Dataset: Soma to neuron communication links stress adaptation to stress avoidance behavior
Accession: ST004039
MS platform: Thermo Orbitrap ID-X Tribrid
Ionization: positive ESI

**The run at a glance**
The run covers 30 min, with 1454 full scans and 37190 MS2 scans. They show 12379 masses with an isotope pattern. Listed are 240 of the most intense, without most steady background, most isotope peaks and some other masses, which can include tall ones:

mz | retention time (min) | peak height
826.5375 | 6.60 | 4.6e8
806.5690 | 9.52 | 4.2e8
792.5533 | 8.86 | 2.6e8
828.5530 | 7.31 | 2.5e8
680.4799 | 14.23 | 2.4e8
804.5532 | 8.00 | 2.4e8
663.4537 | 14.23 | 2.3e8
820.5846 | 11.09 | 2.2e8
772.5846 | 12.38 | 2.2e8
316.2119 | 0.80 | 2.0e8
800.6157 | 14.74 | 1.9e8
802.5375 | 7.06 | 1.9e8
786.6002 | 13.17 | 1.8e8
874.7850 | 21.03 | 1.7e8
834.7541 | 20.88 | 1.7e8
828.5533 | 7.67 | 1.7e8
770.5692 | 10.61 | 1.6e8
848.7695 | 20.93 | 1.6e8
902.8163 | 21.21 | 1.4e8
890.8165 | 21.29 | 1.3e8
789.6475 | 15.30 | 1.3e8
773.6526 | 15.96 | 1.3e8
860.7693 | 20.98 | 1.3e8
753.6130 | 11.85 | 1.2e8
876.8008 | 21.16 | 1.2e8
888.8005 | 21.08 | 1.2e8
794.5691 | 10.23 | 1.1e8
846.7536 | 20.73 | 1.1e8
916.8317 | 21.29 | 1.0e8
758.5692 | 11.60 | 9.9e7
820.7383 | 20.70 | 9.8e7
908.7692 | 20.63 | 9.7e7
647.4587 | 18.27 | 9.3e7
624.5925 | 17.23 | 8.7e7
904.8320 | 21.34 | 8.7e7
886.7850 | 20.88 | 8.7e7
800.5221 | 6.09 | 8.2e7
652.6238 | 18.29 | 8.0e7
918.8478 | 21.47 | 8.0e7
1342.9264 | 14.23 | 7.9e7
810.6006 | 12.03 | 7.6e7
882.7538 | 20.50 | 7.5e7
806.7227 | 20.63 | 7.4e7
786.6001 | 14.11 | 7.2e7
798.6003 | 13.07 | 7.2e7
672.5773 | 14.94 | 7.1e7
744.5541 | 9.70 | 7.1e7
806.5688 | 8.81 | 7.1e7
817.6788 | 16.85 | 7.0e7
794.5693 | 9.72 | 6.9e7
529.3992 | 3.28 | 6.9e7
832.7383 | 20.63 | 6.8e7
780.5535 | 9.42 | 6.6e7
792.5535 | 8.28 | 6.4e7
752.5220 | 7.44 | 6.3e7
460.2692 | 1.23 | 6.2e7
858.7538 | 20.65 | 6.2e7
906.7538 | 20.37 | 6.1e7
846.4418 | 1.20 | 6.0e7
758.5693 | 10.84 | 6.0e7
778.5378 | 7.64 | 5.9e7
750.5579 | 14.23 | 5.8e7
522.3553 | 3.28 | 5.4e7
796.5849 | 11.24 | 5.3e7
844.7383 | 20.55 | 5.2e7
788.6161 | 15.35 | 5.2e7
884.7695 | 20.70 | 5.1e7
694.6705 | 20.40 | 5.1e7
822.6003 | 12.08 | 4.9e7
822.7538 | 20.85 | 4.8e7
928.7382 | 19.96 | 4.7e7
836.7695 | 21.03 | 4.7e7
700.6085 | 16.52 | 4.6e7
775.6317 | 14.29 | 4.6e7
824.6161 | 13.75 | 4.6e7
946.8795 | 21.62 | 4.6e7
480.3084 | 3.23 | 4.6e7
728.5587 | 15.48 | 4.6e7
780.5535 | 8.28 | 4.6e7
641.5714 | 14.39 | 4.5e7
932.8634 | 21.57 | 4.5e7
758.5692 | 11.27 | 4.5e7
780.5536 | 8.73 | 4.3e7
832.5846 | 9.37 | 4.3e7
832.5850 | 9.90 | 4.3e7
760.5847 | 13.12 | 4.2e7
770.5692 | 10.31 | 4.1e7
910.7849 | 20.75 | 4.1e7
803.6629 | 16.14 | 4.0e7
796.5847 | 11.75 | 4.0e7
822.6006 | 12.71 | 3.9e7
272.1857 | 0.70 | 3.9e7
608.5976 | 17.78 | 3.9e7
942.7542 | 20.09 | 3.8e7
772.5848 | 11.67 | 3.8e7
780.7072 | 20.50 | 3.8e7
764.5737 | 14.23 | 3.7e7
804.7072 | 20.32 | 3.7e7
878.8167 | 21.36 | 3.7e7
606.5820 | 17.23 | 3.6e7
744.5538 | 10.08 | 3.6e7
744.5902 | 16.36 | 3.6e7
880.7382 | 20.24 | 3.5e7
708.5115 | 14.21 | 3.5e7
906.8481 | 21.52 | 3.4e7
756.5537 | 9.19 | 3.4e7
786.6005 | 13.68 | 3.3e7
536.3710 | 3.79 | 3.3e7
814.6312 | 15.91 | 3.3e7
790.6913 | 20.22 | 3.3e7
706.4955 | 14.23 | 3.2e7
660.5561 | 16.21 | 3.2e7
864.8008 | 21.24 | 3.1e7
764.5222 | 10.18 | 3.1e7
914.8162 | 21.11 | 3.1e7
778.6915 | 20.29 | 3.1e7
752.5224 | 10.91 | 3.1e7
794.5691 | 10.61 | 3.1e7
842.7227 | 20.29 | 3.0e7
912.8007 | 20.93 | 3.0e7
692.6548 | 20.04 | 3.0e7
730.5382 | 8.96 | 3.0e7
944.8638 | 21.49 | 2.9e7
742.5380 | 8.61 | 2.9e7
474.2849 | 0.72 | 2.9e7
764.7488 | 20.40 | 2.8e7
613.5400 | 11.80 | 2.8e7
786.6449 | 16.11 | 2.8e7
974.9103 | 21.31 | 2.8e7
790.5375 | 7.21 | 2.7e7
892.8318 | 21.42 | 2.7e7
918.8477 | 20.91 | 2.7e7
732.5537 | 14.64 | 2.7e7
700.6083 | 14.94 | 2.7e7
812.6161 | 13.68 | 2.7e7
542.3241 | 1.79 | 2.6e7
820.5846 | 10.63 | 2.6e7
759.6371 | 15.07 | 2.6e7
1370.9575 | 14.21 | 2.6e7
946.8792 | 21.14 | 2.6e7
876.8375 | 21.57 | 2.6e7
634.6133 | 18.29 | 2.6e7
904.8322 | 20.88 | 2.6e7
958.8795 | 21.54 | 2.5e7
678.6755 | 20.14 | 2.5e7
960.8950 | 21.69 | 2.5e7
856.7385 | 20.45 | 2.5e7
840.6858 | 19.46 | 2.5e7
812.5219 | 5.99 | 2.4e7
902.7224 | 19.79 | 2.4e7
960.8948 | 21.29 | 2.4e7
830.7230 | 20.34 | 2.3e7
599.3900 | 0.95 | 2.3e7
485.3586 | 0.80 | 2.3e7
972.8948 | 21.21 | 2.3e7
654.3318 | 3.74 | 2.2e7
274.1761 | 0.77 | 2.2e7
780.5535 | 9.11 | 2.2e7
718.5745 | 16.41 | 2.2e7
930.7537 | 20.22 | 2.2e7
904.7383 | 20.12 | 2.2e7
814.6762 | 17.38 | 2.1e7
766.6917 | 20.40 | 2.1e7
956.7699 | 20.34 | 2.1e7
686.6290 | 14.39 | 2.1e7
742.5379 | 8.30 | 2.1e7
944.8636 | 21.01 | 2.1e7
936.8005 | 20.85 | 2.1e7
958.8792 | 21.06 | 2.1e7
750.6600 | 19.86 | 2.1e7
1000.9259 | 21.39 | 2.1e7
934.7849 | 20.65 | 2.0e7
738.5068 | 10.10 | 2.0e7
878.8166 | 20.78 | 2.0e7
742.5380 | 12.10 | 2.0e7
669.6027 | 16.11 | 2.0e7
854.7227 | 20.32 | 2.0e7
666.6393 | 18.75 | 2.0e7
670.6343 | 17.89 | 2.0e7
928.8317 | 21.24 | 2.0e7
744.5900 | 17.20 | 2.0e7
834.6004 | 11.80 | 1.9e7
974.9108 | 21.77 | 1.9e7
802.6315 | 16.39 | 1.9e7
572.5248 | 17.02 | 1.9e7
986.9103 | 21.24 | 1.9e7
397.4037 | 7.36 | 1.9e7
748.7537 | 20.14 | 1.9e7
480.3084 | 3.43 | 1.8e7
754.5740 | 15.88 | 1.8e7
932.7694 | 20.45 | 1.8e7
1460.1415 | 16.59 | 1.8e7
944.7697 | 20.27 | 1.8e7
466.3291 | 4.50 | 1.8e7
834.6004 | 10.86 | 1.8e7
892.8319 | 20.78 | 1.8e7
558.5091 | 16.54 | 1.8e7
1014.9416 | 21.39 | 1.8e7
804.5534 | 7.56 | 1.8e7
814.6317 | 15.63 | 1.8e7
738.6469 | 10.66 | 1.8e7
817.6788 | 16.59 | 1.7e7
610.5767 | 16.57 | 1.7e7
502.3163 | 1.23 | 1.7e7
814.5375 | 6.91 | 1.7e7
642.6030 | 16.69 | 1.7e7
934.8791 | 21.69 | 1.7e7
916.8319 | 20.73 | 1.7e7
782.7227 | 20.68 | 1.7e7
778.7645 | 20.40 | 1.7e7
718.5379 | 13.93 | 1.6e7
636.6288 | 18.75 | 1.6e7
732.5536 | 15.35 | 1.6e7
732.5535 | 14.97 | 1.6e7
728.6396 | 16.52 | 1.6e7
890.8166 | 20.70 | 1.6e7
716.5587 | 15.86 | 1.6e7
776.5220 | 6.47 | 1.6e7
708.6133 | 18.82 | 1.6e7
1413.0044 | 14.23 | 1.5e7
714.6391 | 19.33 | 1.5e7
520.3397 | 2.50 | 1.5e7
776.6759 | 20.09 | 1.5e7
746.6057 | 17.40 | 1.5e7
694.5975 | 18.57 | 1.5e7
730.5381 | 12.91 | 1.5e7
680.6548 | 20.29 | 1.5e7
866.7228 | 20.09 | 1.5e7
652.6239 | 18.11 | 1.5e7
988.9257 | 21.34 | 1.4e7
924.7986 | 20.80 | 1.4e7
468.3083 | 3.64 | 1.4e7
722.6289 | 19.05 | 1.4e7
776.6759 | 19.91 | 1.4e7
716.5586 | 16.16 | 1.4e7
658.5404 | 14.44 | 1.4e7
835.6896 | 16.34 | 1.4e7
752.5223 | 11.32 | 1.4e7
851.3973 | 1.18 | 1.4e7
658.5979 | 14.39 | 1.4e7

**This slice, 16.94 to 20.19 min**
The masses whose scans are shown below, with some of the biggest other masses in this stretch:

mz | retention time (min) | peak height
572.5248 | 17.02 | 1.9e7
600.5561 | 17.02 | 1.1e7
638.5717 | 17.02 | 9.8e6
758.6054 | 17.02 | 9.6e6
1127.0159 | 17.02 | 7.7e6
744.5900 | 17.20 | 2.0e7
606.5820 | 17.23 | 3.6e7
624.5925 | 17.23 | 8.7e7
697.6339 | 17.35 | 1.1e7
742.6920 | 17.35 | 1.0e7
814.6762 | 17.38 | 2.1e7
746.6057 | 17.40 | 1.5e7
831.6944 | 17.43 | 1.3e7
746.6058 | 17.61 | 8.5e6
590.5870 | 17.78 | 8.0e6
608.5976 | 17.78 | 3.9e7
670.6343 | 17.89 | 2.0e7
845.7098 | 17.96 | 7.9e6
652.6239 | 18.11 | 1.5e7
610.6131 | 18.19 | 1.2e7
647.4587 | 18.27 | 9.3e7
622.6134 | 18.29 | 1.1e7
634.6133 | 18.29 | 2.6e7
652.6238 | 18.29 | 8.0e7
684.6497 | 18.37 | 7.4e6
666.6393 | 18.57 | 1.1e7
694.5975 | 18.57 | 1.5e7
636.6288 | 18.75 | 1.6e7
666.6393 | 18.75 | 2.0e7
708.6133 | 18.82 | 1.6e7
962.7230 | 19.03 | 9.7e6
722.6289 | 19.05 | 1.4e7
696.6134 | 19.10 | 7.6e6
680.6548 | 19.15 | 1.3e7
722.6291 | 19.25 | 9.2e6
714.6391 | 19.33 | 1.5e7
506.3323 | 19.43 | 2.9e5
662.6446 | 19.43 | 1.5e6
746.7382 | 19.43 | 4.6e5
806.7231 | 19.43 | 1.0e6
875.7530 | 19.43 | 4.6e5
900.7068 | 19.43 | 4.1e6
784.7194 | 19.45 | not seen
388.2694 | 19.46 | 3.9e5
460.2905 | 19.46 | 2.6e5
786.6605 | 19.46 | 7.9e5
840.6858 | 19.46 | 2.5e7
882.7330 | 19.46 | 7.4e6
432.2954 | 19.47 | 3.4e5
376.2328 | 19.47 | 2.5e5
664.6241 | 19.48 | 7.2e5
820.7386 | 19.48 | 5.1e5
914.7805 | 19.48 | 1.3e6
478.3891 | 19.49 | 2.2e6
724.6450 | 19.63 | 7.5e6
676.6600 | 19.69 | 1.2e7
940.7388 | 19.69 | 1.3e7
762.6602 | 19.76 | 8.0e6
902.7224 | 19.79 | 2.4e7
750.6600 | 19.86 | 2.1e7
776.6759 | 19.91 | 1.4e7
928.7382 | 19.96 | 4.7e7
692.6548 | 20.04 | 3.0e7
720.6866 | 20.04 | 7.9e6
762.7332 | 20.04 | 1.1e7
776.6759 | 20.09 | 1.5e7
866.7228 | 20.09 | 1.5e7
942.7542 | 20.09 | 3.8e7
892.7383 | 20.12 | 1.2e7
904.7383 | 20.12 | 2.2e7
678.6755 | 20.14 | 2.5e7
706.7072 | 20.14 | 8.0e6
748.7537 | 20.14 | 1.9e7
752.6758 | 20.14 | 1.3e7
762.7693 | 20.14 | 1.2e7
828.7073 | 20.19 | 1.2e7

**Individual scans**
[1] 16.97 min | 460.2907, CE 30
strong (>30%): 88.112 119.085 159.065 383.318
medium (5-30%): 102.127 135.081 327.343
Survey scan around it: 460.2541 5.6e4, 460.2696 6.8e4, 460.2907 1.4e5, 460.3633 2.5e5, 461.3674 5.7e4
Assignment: By mass alone: 159.065 C7H11O4+, 135.081 C9H11O+, 119.085 C9H11+, 102.127 C6H16N+, 88.112 C5H14N+. No formula scored well. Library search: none. The spectrum may be mixed.

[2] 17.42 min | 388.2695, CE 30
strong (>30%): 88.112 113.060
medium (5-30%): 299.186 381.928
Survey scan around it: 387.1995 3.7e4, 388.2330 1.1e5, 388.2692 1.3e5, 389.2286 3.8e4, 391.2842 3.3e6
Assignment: Ion formula probably C20H38NO6+. This ion alone may not settle the call. Confidence 0.52. The spectrum may be mixed.
Peak assignments:
88.112 = C5H14N+
113.060 = C6H9O2+
299.186 = C16H27O5+ (loss of C4H11NO)

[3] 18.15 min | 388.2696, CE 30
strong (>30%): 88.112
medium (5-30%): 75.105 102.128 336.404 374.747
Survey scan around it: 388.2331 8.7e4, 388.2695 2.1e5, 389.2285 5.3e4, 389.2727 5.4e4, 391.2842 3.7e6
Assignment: By mass alone: 88.112 C5H14N+. Ranked ion formulas (unconfirmed): C20H38NO6+ 0.19. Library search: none. The spectrum may be mixed.

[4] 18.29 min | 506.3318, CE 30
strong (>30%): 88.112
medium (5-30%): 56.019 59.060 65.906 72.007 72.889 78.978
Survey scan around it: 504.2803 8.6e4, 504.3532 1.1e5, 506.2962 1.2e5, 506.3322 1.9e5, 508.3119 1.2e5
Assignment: By mass alone: 88.112 C5H14N+, 59.060 C2H7N2+. No formula scored well. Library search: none.

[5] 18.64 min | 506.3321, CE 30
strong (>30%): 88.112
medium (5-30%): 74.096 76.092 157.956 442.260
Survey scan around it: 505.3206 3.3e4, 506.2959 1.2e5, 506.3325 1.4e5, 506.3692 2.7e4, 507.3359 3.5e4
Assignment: By mass alone: 88.112 C5H14N+, 74.096 C4H12N+. Ranked ion formulas (unconfirmed): C25H48NO9+ 0.33. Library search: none. The spectrum may be mixed.

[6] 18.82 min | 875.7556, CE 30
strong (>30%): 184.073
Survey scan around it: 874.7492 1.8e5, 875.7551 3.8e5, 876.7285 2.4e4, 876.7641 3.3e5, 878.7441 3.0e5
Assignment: A weak lead: PC O-42:1, C50H100NO7P, [M+NH4]+. This scan alone may not settle the call. Confidence 0.66.
Peak assignments:
184.073 = C5H15NO4P+

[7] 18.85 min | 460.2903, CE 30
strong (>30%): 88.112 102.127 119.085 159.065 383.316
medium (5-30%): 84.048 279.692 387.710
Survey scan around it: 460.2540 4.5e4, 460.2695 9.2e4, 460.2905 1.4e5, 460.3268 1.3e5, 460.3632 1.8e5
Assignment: By mass alone: 159.065 C7H11O4+, 119.085 C9H11+, 102.127 C6H16N+, 88.112 C5H14N+. No formula scored well. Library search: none. The spectrum may be mixed.

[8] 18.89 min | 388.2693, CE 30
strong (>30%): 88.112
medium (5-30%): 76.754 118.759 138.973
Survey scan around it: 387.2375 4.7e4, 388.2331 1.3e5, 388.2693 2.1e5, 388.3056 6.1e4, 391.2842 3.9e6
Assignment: Ion formula probably C20H38NO6+. This scan alone may not settle the call. Confidence 0.77. The spectrum may be mixed.
Peak assignments:
88.112 = C5H14N+

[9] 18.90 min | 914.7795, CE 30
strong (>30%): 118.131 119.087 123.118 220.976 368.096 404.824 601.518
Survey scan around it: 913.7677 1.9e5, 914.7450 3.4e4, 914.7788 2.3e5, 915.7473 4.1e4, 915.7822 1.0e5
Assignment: Ion formula probably C57H104NO7+. This scan alone may not settle the call. Some main peaks are unassigned, so the spectrum may be mixed.

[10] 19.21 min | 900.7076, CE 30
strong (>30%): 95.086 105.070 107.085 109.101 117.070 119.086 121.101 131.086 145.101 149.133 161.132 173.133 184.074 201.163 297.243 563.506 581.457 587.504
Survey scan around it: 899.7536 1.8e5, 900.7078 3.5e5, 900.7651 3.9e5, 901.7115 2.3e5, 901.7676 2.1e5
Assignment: By mass alone: 173.133 C13H17+, 161.132 C12H17+, 149.133 C11H17+, 145.101 C11H13+, 131.086 C10H11+, 121.101 C9H13+, 119.086 C9H11+, 117.070 C9H9+, 109.101 C8H13+, 107.085 C8H11+, 95.086 C7H11+. No formula scored well. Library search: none. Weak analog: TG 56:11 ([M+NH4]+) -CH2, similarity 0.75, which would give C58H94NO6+. The spectrum may be mixed.

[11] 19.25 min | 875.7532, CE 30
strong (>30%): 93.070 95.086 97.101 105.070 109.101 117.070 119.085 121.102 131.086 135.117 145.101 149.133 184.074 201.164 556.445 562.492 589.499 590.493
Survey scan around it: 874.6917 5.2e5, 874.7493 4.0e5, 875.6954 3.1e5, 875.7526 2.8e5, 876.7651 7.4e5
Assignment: By mass alone: 145.101 C11H13+, 135.117 C10H15+, 131.086 C10H11+, 119.085 C9H11+, 109.101 C8H13+, 97.101 C7H13+, 95.086 C7H11+, 93.070 C7H9+. No formula scored well. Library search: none. The spectrum may be mixed.

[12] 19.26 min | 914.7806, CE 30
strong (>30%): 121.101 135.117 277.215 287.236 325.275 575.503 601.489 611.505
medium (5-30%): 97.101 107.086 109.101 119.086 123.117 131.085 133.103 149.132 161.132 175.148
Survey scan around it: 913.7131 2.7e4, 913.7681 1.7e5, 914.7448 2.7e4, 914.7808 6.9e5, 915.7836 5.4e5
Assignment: Ion formula probably C57H104NO7+. This scan alone may not settle the call. Confidence 0.89.
Peak assignments:
97.101 = C7H13+
107.086 = C8H11+
109.101 = C8H13+
119.086 = C9H11+
121.101 = C9H13+
123.117 = C9H15+
131.085 = C10H11+
135.117 = C10H15+
149.132 = C11H17+
161.132 = C12H17+
175.148 = C13H19+
277.215 = C18H29O2+
287.236 = C20H31O+
575.503 = C37H67O4+

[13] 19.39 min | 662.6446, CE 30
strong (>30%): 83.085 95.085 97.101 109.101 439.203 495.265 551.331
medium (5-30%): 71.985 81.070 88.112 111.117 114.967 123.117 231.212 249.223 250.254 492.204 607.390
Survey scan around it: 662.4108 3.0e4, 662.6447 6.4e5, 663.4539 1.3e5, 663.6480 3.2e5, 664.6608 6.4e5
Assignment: The ion is C43H84NO3+. This scan alone may not settle the call.

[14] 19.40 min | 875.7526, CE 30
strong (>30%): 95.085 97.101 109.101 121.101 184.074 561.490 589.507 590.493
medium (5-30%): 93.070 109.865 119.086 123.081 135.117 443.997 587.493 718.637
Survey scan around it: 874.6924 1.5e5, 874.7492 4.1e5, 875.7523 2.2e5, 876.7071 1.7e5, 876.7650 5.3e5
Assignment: By mass alone: 123.081 C8H11O+, 121.101 C9H13+, 109.101 C8H13+, 97.101 C7H13+, 95.085 C7H11+, 93.070 C7H9+. No formula scored well. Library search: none.

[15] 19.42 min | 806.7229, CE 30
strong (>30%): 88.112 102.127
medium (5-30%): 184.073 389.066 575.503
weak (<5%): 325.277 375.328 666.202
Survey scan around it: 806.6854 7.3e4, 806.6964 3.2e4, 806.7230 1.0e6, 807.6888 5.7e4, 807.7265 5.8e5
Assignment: Ion formula probably C50H96NO6+. Confidence 0.71.
Peak assignments:
575.503 = C37H67O4+

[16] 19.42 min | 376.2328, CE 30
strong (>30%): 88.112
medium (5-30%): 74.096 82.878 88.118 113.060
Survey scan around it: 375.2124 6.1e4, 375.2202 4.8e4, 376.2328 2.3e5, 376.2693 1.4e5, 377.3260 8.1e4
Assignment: Ion formula probably C18H34NO7+. This scan alone may not settle the call. Confidence 0.84.
Peak assignments:
74.096 = C4H12N+
88.112 = C5H14N+
113.060 = C6H9O2+

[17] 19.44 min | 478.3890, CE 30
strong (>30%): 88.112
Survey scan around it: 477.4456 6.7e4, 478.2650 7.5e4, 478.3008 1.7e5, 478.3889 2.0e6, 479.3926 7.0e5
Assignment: The ion is C29H52NO4+. Confidence 0.94. Likely class: Steroids and steroid derivatives.
Peak assignments:
88.112 = C5H14N+

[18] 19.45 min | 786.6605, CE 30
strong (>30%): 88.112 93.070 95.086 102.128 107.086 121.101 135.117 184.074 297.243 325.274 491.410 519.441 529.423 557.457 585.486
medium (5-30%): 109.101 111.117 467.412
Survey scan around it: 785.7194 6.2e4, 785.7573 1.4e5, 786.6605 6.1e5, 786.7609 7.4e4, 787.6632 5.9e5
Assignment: By mass alone: 121.101 C9H13+, 109.101 C8H13+, 107.086 C8H11+, 102.128 C6H16N+, 95.086 C7H11+, 93.070 C7H9+, 88.112 C5H14N+. No formula scored well. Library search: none.

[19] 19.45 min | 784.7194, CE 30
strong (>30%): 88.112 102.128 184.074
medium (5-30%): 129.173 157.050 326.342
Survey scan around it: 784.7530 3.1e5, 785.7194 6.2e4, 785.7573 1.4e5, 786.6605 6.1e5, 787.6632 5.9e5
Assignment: By mass alone: 102.128 C6H16N+, 88.112 C5H14N+. No formula scored well. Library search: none.

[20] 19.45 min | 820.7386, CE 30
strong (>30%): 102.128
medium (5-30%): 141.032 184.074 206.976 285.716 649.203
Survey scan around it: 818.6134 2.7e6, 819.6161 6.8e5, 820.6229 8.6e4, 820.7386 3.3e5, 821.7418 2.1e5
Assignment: Ion formula probably C51H98NO6+. This scan alone may not settle the call. Confidence 0.70.

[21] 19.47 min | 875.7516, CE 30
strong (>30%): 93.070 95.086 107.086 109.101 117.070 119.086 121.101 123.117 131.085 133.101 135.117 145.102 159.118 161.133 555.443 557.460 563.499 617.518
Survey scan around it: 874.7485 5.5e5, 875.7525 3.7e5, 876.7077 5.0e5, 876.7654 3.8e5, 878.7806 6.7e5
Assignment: By mass alone: 161.133 C12H17+, 135.117 C10H15+, 131.085 C10H11+, 121.101 C9H13+, 119.086 C9H11+, 117.070 C9H9+, 109.101 C8H13+, 95.086 C7H11+, 93.070 C7H9+. No formula scored well. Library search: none.

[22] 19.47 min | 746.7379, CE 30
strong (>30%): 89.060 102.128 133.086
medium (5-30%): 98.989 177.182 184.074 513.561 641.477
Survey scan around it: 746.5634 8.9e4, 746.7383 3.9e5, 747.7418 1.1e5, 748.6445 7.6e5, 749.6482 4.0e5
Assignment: Ion formula probably C49H96NO3+. Confidence 0.63.
Peak assignments:
102.128 = C6H16N+

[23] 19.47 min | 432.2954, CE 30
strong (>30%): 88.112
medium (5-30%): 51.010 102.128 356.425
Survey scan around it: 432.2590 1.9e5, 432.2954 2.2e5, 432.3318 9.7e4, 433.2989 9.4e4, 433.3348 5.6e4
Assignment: Ion formula probably C22H42NO7+. This scan alone may not settle the call. Confidence 0.71. The spectrum may be mixed.
Peak assignments:
88.112 = C5H14N+
102.128 = C6H16N+

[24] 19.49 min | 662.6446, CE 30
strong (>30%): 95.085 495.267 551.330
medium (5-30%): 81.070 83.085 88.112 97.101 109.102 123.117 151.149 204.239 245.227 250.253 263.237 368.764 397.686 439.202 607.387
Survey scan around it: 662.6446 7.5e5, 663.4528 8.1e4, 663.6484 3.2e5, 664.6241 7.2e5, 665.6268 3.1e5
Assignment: The ion is C43H84NO3+. This scan alone may not settle the call.

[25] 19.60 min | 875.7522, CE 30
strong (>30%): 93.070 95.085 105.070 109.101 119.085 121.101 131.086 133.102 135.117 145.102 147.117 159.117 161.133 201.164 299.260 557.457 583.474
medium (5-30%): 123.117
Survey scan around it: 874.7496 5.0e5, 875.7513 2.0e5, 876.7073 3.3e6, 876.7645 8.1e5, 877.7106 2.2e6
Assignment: By mass alone: 147.117 C11H15+, 135.117 C10H15+, 131.086 C10H11+, 123.117 C9H15+, 121.101 C9H13+, 119.085 C9H11+, 109.101 C8H13+, 105.070 C8H9+, 95.085 C7H11+, 93.070 C7H9+. No formula scored well. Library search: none.

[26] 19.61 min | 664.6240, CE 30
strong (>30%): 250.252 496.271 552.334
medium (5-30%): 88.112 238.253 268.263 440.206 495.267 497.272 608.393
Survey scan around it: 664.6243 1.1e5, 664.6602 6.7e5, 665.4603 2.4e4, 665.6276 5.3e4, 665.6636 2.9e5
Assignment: Likely the lipid Cer 42:2;O3 (C42H81NO4, [M+H]+). Some main peaks are unassigned, so the spectrum may be mixed. The spectrum may be mixed.

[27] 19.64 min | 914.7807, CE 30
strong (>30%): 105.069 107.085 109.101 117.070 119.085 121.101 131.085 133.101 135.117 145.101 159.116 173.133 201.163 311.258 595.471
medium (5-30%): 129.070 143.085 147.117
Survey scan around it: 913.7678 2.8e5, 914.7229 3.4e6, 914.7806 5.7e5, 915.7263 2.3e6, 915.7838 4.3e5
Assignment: Ion formula probably C57H104NO7+. The spectrum may be mixed.
Peak assignments:
105.069 = C8H9+
107.085 = C8H11+
109.101 = C8H13+
117.070 = C9H9+
119.085 = C9H11+
121.101 = C9H13+
129.070 = C10H9+
131.085 = C10H11+
133.101 = C10H13+
135.117 = C10H15+
143.085 = C11H11+
145.101 = C11H13+
147.117 = C11H15+
159.116 = C12H15+
173.133 = C13H17+
201.163 = C15H21+
311.258 = C19H35O3+

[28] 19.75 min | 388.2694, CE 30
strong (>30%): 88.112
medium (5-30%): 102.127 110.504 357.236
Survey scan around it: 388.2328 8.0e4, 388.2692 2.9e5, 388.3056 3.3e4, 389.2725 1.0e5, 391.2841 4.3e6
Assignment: Ion formula probably C20H38NO6+. This scan alone may not settle the call. Confidence 0.88.
Peak assignments:
88.112 = C5H14N+
102.127 = C6H16N+

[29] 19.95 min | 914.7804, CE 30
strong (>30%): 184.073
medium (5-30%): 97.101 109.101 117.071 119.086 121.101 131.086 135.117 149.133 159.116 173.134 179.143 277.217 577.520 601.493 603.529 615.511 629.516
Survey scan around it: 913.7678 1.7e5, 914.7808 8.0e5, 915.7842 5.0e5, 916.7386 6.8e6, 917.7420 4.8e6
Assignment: By mass alone: 131.086 C10H11+, 121.101 C9H13+, 119.086 C9H11+, 109.101 C8H13+, 97.101 C7H13+. No formula scored well. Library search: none.

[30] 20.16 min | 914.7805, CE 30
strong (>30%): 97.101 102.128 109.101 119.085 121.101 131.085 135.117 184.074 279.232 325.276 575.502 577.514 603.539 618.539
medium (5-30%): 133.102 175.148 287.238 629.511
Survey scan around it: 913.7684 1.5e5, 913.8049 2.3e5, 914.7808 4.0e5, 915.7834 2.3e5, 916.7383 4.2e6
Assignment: By mass alone: 135.117 C10H15+, 131.085 C10H11+, 121.101 C9H13+, 119.085 C9H11+, 109.101 C8H13+, 102.128 C6H16N+, 97.101 C7H13+. No formula scored well. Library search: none.

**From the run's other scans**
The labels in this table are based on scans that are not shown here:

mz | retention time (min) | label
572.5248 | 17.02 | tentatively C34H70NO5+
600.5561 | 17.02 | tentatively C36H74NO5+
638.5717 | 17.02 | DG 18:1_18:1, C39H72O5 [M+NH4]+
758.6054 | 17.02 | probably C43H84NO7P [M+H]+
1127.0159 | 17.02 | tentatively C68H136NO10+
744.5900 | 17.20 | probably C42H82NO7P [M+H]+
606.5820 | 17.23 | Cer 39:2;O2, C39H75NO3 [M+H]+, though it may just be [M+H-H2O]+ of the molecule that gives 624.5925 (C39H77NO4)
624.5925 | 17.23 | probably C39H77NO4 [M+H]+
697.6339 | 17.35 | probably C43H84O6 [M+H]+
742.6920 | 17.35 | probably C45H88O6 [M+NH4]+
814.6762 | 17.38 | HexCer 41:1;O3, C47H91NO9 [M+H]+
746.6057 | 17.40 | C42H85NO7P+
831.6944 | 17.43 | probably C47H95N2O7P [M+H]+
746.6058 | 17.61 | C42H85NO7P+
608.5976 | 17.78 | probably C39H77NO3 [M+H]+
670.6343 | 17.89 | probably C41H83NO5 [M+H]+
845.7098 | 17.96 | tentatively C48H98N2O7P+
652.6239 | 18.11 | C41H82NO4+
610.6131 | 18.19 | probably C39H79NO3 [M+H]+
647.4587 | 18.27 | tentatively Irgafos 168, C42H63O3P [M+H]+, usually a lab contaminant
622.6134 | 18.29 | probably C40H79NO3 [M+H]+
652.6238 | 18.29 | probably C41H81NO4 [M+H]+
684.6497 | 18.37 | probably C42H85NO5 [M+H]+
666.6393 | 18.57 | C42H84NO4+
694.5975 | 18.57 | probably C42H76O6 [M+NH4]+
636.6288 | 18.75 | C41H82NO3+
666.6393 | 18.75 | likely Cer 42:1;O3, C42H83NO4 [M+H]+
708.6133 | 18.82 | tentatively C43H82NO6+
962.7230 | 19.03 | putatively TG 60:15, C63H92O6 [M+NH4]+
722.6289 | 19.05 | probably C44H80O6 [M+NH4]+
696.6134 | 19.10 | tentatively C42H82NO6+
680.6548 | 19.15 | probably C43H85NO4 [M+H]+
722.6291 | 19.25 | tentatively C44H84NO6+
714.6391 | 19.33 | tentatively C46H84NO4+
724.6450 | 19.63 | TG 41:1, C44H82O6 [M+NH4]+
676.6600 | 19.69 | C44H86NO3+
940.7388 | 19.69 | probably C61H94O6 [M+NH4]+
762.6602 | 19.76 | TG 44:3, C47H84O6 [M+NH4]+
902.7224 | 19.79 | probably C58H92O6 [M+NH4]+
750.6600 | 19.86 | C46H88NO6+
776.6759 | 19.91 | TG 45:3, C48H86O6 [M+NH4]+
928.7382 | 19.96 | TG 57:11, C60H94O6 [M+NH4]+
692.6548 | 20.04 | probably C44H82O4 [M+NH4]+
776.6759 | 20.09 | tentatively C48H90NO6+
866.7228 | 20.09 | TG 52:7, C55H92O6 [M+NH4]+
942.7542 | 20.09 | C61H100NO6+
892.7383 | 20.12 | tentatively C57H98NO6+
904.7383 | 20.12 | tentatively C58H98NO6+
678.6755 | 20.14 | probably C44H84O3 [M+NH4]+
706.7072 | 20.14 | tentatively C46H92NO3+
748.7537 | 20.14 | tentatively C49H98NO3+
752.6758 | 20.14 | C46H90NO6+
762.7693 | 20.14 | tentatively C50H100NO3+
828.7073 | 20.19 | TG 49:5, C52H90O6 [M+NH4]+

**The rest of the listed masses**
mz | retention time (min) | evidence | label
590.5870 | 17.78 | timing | probably [M+H-H2O]+ of the molecule that gives 608.5976 (C39H77NO3)
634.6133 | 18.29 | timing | probably [M+H-H2O]+ of the molecule that gives 652.6238 (C41H81NO4)
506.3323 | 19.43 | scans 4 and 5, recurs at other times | unassigned (perhaps background, or a peak's tail)
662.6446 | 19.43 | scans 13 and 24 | probably C43H84NO3+
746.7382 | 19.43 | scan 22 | tentatively C49H96NO3+
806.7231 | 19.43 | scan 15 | tentatively C50H96NO6+
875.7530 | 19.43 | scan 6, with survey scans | probably an isotope peak of 874.7493, and not the ion that its scan alone suggests
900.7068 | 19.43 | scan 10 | unassigned
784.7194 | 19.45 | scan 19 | unassigned
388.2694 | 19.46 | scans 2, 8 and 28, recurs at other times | tentatively C20H38NO6+ (the spectrum may be mixed) (perhaps background, or a peak's tail)
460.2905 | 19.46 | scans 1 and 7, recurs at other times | unassigned (perhaps background, or a peak's tail)
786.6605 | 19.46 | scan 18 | unassigned
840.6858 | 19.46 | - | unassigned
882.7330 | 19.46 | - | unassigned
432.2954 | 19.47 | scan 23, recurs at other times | tentatively C22H42NO7+ (the spectrum may be mixed) (perhaps background, or a peak's tail)
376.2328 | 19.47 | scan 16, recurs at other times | tentatively C18H34NO7+ (perhaps background, or a peak's tail)
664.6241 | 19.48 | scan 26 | likely Cer 42:2;O3, C42H81NO4 [M+H]+ (the spectrum may be mixed)
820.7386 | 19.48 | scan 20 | tentatively C51H98NO6+
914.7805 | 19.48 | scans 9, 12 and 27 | tentatively C57H104NO7+ (the spectrum may be mixed)
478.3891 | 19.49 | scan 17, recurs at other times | C29H52NO4+ (perhaps background, or a peak's tail)
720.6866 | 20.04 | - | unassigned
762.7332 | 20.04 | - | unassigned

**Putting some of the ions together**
- At 17.78 min, 2 masses probably come from one molecule, C39H77NO3: 608.5976 [M+H]+ and 590.5870 [M+H-H2O]+.
- At 18.29 min, 2 masses probably come from one molecule, C41H81NO4: 652.6238 [M+H]+ and 634.6133 [M+H-H2O]+.